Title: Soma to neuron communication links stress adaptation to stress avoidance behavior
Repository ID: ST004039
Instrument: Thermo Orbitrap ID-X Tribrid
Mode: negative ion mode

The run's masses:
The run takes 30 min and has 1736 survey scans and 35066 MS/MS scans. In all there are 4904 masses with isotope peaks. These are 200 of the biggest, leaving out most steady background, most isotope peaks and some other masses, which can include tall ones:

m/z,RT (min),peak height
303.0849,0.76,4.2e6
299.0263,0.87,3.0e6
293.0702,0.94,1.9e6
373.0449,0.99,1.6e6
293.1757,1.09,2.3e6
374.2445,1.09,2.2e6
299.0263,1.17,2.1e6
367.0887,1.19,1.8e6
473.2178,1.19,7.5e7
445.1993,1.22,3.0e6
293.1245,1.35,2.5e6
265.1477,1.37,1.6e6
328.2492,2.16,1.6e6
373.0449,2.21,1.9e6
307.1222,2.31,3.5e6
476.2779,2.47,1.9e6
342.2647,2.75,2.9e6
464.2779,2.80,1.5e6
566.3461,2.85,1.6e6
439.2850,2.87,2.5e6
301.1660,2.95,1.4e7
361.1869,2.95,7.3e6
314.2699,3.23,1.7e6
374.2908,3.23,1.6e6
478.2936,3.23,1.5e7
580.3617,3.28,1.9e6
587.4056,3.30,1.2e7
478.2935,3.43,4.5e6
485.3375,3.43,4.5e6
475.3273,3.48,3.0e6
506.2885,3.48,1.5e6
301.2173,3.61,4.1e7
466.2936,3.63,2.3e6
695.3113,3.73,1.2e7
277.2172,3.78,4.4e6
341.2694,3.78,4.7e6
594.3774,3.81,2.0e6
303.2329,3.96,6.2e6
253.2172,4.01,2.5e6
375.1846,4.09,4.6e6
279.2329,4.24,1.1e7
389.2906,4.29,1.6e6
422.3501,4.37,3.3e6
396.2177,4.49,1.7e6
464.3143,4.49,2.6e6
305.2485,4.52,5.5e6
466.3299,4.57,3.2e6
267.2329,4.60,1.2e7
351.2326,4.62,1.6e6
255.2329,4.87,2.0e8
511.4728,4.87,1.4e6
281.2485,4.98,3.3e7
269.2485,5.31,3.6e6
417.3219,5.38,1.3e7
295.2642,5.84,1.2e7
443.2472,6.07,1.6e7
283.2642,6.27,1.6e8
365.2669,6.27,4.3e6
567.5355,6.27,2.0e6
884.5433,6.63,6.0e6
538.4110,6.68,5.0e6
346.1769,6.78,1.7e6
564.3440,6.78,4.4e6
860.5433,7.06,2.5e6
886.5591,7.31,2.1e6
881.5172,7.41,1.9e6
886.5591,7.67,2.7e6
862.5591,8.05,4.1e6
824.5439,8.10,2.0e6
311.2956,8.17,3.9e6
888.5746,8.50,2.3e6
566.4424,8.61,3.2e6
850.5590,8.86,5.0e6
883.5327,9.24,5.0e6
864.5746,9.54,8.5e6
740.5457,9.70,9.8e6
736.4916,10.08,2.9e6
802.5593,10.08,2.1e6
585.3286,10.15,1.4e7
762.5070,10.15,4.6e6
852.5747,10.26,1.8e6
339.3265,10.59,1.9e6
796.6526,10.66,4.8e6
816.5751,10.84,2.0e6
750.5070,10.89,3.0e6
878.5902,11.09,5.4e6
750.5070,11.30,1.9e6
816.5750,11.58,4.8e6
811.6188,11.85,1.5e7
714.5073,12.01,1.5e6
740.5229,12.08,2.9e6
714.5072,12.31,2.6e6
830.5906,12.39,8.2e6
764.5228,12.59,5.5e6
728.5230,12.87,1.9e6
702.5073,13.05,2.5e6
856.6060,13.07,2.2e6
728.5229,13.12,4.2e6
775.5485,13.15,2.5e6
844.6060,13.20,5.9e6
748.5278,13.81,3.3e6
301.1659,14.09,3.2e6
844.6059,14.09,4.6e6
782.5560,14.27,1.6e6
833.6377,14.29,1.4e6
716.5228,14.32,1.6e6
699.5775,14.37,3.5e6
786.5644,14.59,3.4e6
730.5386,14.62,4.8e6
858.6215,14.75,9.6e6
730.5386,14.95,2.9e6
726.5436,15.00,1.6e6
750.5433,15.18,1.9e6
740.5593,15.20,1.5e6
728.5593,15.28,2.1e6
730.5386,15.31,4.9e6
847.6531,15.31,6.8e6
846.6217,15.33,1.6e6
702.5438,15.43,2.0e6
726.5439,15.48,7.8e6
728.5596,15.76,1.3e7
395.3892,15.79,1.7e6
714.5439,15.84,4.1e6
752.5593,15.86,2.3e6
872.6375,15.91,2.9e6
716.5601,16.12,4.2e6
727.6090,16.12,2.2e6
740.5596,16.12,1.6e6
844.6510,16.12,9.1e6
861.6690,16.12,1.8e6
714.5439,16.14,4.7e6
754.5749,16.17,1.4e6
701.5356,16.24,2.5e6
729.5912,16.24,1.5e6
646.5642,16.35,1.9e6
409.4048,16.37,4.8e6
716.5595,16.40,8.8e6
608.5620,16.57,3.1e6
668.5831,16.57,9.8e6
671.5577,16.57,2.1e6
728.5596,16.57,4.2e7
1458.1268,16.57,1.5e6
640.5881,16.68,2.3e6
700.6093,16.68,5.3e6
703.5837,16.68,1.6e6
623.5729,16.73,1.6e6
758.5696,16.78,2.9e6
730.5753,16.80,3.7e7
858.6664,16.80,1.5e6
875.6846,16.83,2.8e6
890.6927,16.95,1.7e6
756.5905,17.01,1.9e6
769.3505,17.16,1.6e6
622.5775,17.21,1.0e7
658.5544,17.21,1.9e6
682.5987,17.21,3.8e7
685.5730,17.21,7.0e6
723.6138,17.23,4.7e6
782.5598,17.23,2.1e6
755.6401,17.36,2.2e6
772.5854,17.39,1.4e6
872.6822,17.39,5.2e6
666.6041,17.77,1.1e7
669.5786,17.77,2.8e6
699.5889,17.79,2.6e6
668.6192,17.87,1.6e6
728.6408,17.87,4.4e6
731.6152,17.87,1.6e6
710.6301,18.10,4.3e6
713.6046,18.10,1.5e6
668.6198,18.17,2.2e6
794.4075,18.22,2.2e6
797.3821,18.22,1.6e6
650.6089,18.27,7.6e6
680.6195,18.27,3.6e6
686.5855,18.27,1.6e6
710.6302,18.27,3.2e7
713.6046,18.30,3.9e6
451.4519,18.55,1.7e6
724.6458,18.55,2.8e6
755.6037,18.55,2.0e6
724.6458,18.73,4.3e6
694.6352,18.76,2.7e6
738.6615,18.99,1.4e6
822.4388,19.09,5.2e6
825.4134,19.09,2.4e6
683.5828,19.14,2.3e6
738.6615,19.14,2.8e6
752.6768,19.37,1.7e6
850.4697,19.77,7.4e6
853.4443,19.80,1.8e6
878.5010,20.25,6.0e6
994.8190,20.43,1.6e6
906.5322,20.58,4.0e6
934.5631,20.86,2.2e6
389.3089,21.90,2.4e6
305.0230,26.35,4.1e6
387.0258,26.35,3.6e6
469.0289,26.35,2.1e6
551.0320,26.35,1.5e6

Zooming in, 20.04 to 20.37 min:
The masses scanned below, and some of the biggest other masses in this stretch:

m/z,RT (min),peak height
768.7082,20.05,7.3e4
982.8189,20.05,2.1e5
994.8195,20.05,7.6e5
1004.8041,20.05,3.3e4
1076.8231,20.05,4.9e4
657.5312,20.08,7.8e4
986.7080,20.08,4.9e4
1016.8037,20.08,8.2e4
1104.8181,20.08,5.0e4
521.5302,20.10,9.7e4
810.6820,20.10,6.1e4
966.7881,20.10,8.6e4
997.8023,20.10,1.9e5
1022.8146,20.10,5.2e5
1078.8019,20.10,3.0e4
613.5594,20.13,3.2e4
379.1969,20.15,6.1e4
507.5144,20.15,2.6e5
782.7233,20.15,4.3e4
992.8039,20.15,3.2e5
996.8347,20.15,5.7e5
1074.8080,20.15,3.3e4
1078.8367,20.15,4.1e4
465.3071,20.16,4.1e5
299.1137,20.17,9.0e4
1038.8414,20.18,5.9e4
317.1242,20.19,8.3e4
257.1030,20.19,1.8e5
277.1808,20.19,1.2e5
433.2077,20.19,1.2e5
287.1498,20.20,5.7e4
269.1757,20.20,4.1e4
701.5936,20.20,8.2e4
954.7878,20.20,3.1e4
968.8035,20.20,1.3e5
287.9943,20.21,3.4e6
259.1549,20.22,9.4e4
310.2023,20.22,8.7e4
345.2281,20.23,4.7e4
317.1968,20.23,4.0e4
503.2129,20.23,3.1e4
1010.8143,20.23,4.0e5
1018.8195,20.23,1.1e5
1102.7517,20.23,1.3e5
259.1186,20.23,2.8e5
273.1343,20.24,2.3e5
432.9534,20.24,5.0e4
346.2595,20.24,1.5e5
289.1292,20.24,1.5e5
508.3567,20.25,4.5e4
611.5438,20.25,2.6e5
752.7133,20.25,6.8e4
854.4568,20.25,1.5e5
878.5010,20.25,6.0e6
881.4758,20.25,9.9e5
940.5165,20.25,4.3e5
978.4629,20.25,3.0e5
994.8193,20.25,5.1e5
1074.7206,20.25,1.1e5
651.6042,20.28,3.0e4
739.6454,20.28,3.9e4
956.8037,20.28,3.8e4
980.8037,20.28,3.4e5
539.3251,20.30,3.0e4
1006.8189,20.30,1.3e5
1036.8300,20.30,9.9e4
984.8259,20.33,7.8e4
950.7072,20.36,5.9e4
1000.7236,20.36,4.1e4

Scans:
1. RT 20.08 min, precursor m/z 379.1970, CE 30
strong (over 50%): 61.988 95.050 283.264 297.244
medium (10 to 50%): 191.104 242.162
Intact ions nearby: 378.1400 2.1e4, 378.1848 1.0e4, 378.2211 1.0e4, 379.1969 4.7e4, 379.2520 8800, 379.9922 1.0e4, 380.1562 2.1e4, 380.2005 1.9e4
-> Tentative composition C17H31O9-. A better scan would help confirm this. Much of the strong signal is not assigned to this ion.

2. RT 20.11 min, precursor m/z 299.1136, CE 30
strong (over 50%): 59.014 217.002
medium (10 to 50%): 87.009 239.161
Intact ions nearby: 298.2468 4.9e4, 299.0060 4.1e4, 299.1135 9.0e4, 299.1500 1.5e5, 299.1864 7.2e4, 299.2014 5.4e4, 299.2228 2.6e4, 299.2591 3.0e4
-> Tentative composition C14H19O7-. A better scan would help confirm this. Estimated probability 0.87. The spectrum may be mixed.
Assigned peaks: m/z 87.009 C3H3O3- | m/z 59.014 C2H3O2-

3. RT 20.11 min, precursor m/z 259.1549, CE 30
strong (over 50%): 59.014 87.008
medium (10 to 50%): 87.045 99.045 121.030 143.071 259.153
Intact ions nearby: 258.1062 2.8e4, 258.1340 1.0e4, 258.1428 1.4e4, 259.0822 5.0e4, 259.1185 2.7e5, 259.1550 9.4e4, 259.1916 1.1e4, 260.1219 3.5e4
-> The ion is C13H23O5-. Estimated probability 1.00.
Assigned peaks: m/z 259.153 C13H23O5- (precursor) | m/z 143.071 C7H11O3- | m/z 121.030 C7H5O2- | m/z 99.045 C5H7O2- | m/z 87.045 C4H7O2- | m/z 87.008 C3H3O3- | m/z 59.014 C2H3O2-

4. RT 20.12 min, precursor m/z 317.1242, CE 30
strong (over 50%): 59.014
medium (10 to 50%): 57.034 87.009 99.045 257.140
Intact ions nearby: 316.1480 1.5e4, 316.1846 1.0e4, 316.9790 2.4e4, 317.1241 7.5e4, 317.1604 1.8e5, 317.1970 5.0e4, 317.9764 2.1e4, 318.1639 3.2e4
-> The ion is C14H21O8-. Estimated probability 0.95.
Assigned peaks: m/z 99.045 C5H7O2- | m/z 87.009 C3H3O3- | m/z 59.014 C2H3O2- | m/z 57.034 C3H5O-

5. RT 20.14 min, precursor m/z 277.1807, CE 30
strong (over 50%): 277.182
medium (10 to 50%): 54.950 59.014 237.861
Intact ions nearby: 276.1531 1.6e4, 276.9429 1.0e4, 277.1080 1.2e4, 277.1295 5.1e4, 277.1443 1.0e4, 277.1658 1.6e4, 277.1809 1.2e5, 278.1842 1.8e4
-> The ion is C17H25O3-. Estimated probability 0.96.
Assigned peaks: m/z 277.182 C17H25O3- (precursor) | m/z 59.014 C2H3O2-

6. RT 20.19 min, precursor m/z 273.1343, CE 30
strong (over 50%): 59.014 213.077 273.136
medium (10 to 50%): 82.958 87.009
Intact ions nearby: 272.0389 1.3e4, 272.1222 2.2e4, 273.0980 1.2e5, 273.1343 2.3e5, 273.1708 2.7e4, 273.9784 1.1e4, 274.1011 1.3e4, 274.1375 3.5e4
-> The ion is C13H21O6-. Estimated probability 0.99.
Assigned peaks: m/z 273.136 C13H21O6- (precursor) | m/z 213.077 C10H13O5- (loss of C3H8O) | m/z 87.009 C3H3O3- | m/z 59.014 C2H3O2-

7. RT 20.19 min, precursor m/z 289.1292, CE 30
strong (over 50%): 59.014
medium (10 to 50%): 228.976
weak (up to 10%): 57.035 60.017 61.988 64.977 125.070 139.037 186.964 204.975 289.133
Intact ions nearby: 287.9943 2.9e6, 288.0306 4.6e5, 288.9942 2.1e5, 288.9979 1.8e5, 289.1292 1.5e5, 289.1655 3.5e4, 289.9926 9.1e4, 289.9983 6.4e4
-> The ion is C13H21O7-. Another ion of the same compound would help confirm this. Estimated probability 0.95.
Assigned peaks: m/z 289.133 C13H21O7- (precursor) | m/z 59.014 C2H3O2-

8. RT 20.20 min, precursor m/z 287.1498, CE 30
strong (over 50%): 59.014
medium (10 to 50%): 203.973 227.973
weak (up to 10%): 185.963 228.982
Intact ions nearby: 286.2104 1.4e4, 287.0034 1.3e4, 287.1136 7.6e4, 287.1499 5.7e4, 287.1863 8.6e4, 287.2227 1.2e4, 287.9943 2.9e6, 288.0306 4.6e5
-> Tentative composition C14H23O6-. Estimated probability 0.57. The spectrum may be mixed.
Assigned peaks: m/z 59.014 C2H3O2-

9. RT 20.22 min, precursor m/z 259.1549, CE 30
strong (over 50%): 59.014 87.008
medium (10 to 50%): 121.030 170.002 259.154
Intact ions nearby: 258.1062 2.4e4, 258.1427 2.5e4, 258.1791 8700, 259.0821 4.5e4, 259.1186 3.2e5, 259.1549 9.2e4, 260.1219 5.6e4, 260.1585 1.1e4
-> The ion is C13H23O5-. Estimated probability 0.97.
Assigned peaks: m/z 259.154 C13H23O5- (precursor) | m/z 121.030 C7H5O2- | m/z 87.008 C3H3O3- | m/z 59.014 C2H3O2-

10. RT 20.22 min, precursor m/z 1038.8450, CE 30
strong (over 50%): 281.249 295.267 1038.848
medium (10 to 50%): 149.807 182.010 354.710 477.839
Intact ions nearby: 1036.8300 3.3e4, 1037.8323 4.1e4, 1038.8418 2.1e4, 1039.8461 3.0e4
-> Tentative composition C61H117NO9P-. Estimated probability 0.55.
Assigned peaks: m/z 1038.848 C61H117NO9P- (precursor) | m/z 281.249 C18H33O2- | m/z 182.010 C7H4NO5-

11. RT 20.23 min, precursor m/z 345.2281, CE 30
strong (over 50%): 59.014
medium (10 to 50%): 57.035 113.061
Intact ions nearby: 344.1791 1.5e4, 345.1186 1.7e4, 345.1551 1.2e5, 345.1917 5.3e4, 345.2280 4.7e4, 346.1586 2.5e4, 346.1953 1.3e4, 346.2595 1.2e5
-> The ion is C18H33O6-. Estimated probability 0.94.
Assigned peaks: m/z 113.061 C6H9O2- | m/z 59.014 C2H3O2- | m/z 57.035 C3H5O-

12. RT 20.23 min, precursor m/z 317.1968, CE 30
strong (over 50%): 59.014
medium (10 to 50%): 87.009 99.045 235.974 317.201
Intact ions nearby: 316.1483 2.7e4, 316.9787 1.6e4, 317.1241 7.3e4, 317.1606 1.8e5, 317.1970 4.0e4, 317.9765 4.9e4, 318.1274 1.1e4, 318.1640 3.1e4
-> Tentative composition C16H29O6-. Estimated probability 0.61. The spectrum may be mixed.
Assigned peaks: m/z 317.201 C16H29O6- (precursor) | m/z 99.045 C5H7O2- | m/z 87.009 C3H3O3- | m/z 59.014 C2H3O2-

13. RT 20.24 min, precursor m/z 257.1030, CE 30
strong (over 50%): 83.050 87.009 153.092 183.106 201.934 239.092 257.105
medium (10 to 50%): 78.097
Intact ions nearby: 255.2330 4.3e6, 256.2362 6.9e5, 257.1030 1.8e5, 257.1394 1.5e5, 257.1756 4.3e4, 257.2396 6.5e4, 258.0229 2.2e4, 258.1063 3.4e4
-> The ion is C12H17O6-. Estimated probability 0.94.
Assigned peaks: m/z 257.105 C12H17O6- (precursor) | m/z 239.092 C12H15O5- (loss of H2O) | m/z 153.092 C9H13O2- | m/z 87.009 C3H3O3- | m/z 83.050 C5H7O-

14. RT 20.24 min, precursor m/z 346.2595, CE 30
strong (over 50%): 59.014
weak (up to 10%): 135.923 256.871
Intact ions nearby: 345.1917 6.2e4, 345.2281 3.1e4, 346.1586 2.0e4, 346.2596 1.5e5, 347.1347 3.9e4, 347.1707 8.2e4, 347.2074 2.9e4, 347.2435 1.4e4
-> The ion is C18H36NO5-. Estimated probability 0.97.
Assigned peaks: m/z 59.014 C2H3O2-

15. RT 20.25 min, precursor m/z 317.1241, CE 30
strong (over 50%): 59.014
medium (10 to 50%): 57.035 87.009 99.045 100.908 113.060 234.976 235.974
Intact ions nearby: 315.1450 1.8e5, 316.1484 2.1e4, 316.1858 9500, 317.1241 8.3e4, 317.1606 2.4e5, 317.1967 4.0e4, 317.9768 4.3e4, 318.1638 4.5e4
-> The ion is C14H21O8-. A better scan would help confirm this. Estimated probability 0.93. The spectrum may be mixed.
Assigned peaks: m/z 113.060 C6H9O2- | m/z 99.045 C5H7O2- | m/z 87.009 C3H3O3- | m/z 59.014 C2H3O2- | m/z 57.035 C3H5O-

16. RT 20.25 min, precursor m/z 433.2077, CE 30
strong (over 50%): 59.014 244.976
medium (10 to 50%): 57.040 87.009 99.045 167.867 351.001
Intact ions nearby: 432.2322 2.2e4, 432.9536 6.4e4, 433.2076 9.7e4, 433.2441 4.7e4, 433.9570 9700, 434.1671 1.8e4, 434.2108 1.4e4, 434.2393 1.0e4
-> The ion is C20H33O10-. A better scan would help confirm this. Much of the strong signal is not assigned to this ion. The spectrum may be mixed.

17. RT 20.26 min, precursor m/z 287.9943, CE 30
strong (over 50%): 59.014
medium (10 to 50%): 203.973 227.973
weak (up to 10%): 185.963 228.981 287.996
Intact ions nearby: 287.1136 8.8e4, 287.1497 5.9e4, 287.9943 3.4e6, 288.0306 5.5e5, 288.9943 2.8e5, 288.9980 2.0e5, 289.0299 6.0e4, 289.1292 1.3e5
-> Formula candidates: C8H8N3O5P2-, score 0.40; C6H11NO8PS-, score 0.31. Losses from the precursor: C2H4O2 to 227.973.

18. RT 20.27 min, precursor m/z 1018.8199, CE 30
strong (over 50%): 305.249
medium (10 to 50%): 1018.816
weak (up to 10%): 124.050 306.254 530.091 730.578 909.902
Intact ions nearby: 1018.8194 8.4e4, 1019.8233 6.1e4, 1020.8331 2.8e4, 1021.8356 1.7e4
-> Likely formula C61H114NO8P ([M-H]-, ion C61H113NO8P-). Estimated probability 0.94.
Assigned peaks: m/z 1018.816 C61H113NO8P- (precursor) | m/z 305.249 C20H33O2-
Candidates for C61H114NO8P [M-H]-, with the chance of each: CCC=CCC=CCC=CCCCCCCCCCC(=O)OC(COC=CCCCCCCCCCCCCCCCC)COP(=O)(O)OCCNC(=O)CCCCCCCCCCCCCCCCC (0.06) | CCCCCC=CCC=CCC=CCCCCCCC(=O)OC(COC=CCCCCCCCCCCCCCCCCCCCCCC)COP(=O)(O)OCCNC(=O)CCCCCCCCCCC (0.03) | CCCCCC=CCC=CCC=CCCCCCCC(=O)OC(COC=CCCCCCCCCCCCCCCCCCCCC)COP(=O)(O)OCCNC(=O)CCCCCCCCCCCCC (0.03) | something else (0.88)

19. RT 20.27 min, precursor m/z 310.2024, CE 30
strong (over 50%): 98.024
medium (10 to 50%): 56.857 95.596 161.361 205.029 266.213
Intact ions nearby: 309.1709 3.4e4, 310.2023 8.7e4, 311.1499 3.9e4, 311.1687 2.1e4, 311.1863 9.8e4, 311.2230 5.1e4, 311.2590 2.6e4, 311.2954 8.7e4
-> The ion is C17H28NO4-. A better scan would help confirm this. Estimated probability 0.90.
Assigned peaks: m/z 266.213 C16H28NO2- (loss of CO2) | m/z 98.024 C4H4NO2-

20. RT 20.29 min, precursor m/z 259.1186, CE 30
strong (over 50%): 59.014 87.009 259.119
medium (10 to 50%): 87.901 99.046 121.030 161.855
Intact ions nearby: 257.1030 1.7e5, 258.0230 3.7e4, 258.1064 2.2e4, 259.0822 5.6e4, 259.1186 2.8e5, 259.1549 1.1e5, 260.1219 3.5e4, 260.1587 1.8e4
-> Likely formula C11H18O4 ([M+HCOO]-, ion C12H19O6-). Estimated probability 0.77.
Assigned peaks: m/z 259.119 C12H19O6- (precursor) | m/z 121.030 C7H5O2- | m/z 99.046 C5H7O2- | m/z 87.009 C3H3O3- | m/z 59.014 C2H3O2-

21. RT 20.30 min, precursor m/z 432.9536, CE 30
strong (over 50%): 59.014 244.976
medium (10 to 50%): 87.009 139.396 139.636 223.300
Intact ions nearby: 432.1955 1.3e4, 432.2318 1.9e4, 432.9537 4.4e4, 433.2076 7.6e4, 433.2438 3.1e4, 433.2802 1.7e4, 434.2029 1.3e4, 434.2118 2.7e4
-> Reads as inorganic or metal-containing ion. A better scan would help confirm this. Estimated probability 0.78. The spectrum may be mixed.

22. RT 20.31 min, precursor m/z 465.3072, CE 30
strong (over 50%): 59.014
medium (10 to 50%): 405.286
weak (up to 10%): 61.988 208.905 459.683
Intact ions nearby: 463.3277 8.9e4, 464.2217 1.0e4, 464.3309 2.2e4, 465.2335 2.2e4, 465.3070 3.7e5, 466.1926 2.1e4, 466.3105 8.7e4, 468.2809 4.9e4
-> Formula candidates: C24H41N4O5-, score 0.47; C23H45O9-, score 0.35. Losses from the precursor: C2H4O2 to 405.286.

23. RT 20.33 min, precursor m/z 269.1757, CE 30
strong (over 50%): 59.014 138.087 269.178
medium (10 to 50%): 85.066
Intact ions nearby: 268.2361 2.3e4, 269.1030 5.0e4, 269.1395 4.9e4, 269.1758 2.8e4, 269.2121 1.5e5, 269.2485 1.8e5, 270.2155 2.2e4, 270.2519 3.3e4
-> Likely formula C15H26O4 ([M-H]-, ion C15H25O4-). Estimated probability 0.73. The spectrum may be mixed.
Assigned peaks: m/z 269.178 C15H25O4- (precursor) | m/z 85.066 C5H9O- | m/z 59.014 C2H3O2-

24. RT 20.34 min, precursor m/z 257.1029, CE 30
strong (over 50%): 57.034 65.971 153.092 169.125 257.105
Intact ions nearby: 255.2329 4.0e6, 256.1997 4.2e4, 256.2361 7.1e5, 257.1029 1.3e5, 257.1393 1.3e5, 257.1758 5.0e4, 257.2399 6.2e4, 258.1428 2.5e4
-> The ion is C12H17O6-. Estimated probability 0.90.
Assigned peaks: m/z 257.105 C12H17O6- (precursor) | m/z 153.092 C9H13O2- | m/z 57.034 C3H5O-
Candidates for C12H18O6 [M-H]-, with the chance of each: 2,6-diacetyl-3-methylheptanedioic acid, CC(=O)C(CCC(C)C(C(C)=O)C(=O)O)C(=O)O (0.09) | 2,7-diacetyloctanedioic acid, CC(=O)C(CCCCC(C(C)=O)C(=O)O)C(=O)O (0.06) | 2,3,3-trimethylcyclohexane-1,1,2-tricarboxylic acid, CC1(C)CCCC(C(=O)O)(C(=O)O)C1(C)C(=O)O (0.05) | something else (0.80)

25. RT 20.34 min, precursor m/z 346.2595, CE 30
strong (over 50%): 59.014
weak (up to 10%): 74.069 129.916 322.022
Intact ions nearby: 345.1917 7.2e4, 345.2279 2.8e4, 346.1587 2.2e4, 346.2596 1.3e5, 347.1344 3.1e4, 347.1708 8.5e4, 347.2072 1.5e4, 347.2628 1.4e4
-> The ion is C18H36NO5-. Estimated probability 0.97.
Assigned peaks: m/z 59.014 C2H3O2-

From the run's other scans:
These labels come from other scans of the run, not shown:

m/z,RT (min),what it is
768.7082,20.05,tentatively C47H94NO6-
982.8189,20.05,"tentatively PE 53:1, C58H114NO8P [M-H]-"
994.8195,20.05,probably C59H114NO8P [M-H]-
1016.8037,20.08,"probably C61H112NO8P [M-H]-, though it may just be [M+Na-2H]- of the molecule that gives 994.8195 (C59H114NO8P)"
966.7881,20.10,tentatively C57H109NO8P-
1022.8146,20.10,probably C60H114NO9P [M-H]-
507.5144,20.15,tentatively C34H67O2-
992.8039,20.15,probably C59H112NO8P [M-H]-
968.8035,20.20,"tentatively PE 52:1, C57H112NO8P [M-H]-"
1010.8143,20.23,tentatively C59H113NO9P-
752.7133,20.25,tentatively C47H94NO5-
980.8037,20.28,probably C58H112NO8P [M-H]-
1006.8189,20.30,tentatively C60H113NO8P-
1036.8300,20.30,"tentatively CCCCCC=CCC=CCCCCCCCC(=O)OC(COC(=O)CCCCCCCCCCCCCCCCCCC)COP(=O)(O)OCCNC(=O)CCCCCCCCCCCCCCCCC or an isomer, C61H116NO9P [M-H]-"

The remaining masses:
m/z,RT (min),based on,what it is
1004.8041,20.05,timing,probably [M+Na-2H]- of the molecule that gives 982.8189 (tentatively PE 53:1)
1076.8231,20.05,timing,probably [M-H+CH3COONa]- of the molecule that gives 994.8195 (C59H114NO8P)
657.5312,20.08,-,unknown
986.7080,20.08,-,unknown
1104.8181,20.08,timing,probably [M-H+CH3COONa]- of the molecule that gives 1022.8146 (C60H114NO9P)
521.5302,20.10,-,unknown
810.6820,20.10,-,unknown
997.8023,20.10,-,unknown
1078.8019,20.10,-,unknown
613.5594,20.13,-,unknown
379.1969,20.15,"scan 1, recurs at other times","tentatively C17H31O9- (the spectrum may be mixed) (perhaps background, or a peak's tail)"
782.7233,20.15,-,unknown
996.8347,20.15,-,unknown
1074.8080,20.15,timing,probably [M-H+CH3COONa]- of the molecule that gives 992.8039 (C59H112NO8P)
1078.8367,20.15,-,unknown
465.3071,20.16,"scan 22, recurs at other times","unknown (perhaps background, or a peak's tail)"
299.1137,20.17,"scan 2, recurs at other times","tentatively C14H19O7- (the spectrum may be mixed) (perhaps background, or a peak's tail)"
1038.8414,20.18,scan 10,tentatively C61H117NO9P-
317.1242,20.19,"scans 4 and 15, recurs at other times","C14H21O8- (perhaps background, or a peak's tail)"
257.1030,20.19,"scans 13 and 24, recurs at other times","C12H17O6- (perhaps background, or a peak's tail)"
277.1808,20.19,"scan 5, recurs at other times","C17H25O3- (perhaps background, or a peak's tail)"
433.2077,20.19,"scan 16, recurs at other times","probably C20H33O10- (the spectrum may be mixed) (perhaps background, or a peak's tail)"
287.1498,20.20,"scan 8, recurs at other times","tentatively C14H23O6- (the spectrum may be mixed) (perhaps background, or a peak's tail)"
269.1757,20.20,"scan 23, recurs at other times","probably C15H26O4 [M-H]- (the spectrum may be mixed) (perhaps background, or a peak's tail)"
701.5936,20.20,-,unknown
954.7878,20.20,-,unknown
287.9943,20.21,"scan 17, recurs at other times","unknown (perhaps background, or a peak's tail)"
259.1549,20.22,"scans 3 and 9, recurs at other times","C13H23O5- (perhaps background, or a peak's tail)"
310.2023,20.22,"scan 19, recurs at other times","probably C17H28NO4- (perhaps background, or a peak's tail)"
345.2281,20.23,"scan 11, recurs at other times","C18H33O6- (perhaps background, or a peak's tail)"
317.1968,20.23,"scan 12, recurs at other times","tentatively C16H29O6- (the spectrum may be mixed) (perhaps background, or a peak's tail)"
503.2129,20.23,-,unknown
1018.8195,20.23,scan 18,probably C61H114NO8P [M-H]-
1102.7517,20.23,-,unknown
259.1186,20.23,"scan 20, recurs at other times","probably C11H18O4 [M+HCOO]- (perhaps background, or a peak's tail)"
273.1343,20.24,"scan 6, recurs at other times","C13H21O6- (perhaps background, or a peak's tail)"
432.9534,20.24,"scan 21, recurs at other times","probably an inorganic or metal-containing ion (perhaps background, or a peak's tail)"
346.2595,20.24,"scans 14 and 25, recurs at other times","C18H36NO5- (perhaps background, or a peak's tail)"
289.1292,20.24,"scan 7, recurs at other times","probably C13H21O7- (perhaps background, or a peak's tail)"
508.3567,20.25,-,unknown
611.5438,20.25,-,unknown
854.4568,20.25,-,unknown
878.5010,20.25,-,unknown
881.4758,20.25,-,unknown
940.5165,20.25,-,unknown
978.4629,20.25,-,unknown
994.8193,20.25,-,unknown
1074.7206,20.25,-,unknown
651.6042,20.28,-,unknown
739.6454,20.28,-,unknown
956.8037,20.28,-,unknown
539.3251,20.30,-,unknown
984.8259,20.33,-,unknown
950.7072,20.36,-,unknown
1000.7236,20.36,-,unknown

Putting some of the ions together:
- At 20.05 min, 2 masses probably come from one molecule, tentatively PE 53:1 (C58H114NO8P): 982.8189 [M-H]- and 1004.8041 [M+Na-2H]-.
- At 20.05 min, 2 masses probably come from one molecule, C59H114NO8P: 994.8195 [M-H]- and 1076.8231 [M-H+CH3COONa]-.
- At 20.10 min, 2 masses probably come from one molecule, C60H114NO9P: 1022.8146 [M-H]- and 1104.8181 [M-H+CH3COONa]-.
- At 20.15 min, 2 masses probably come from one molecule, C59H112NO8P: 992.8039 [M-H]- and 1074.8080 [M-H+CH3COONa]-.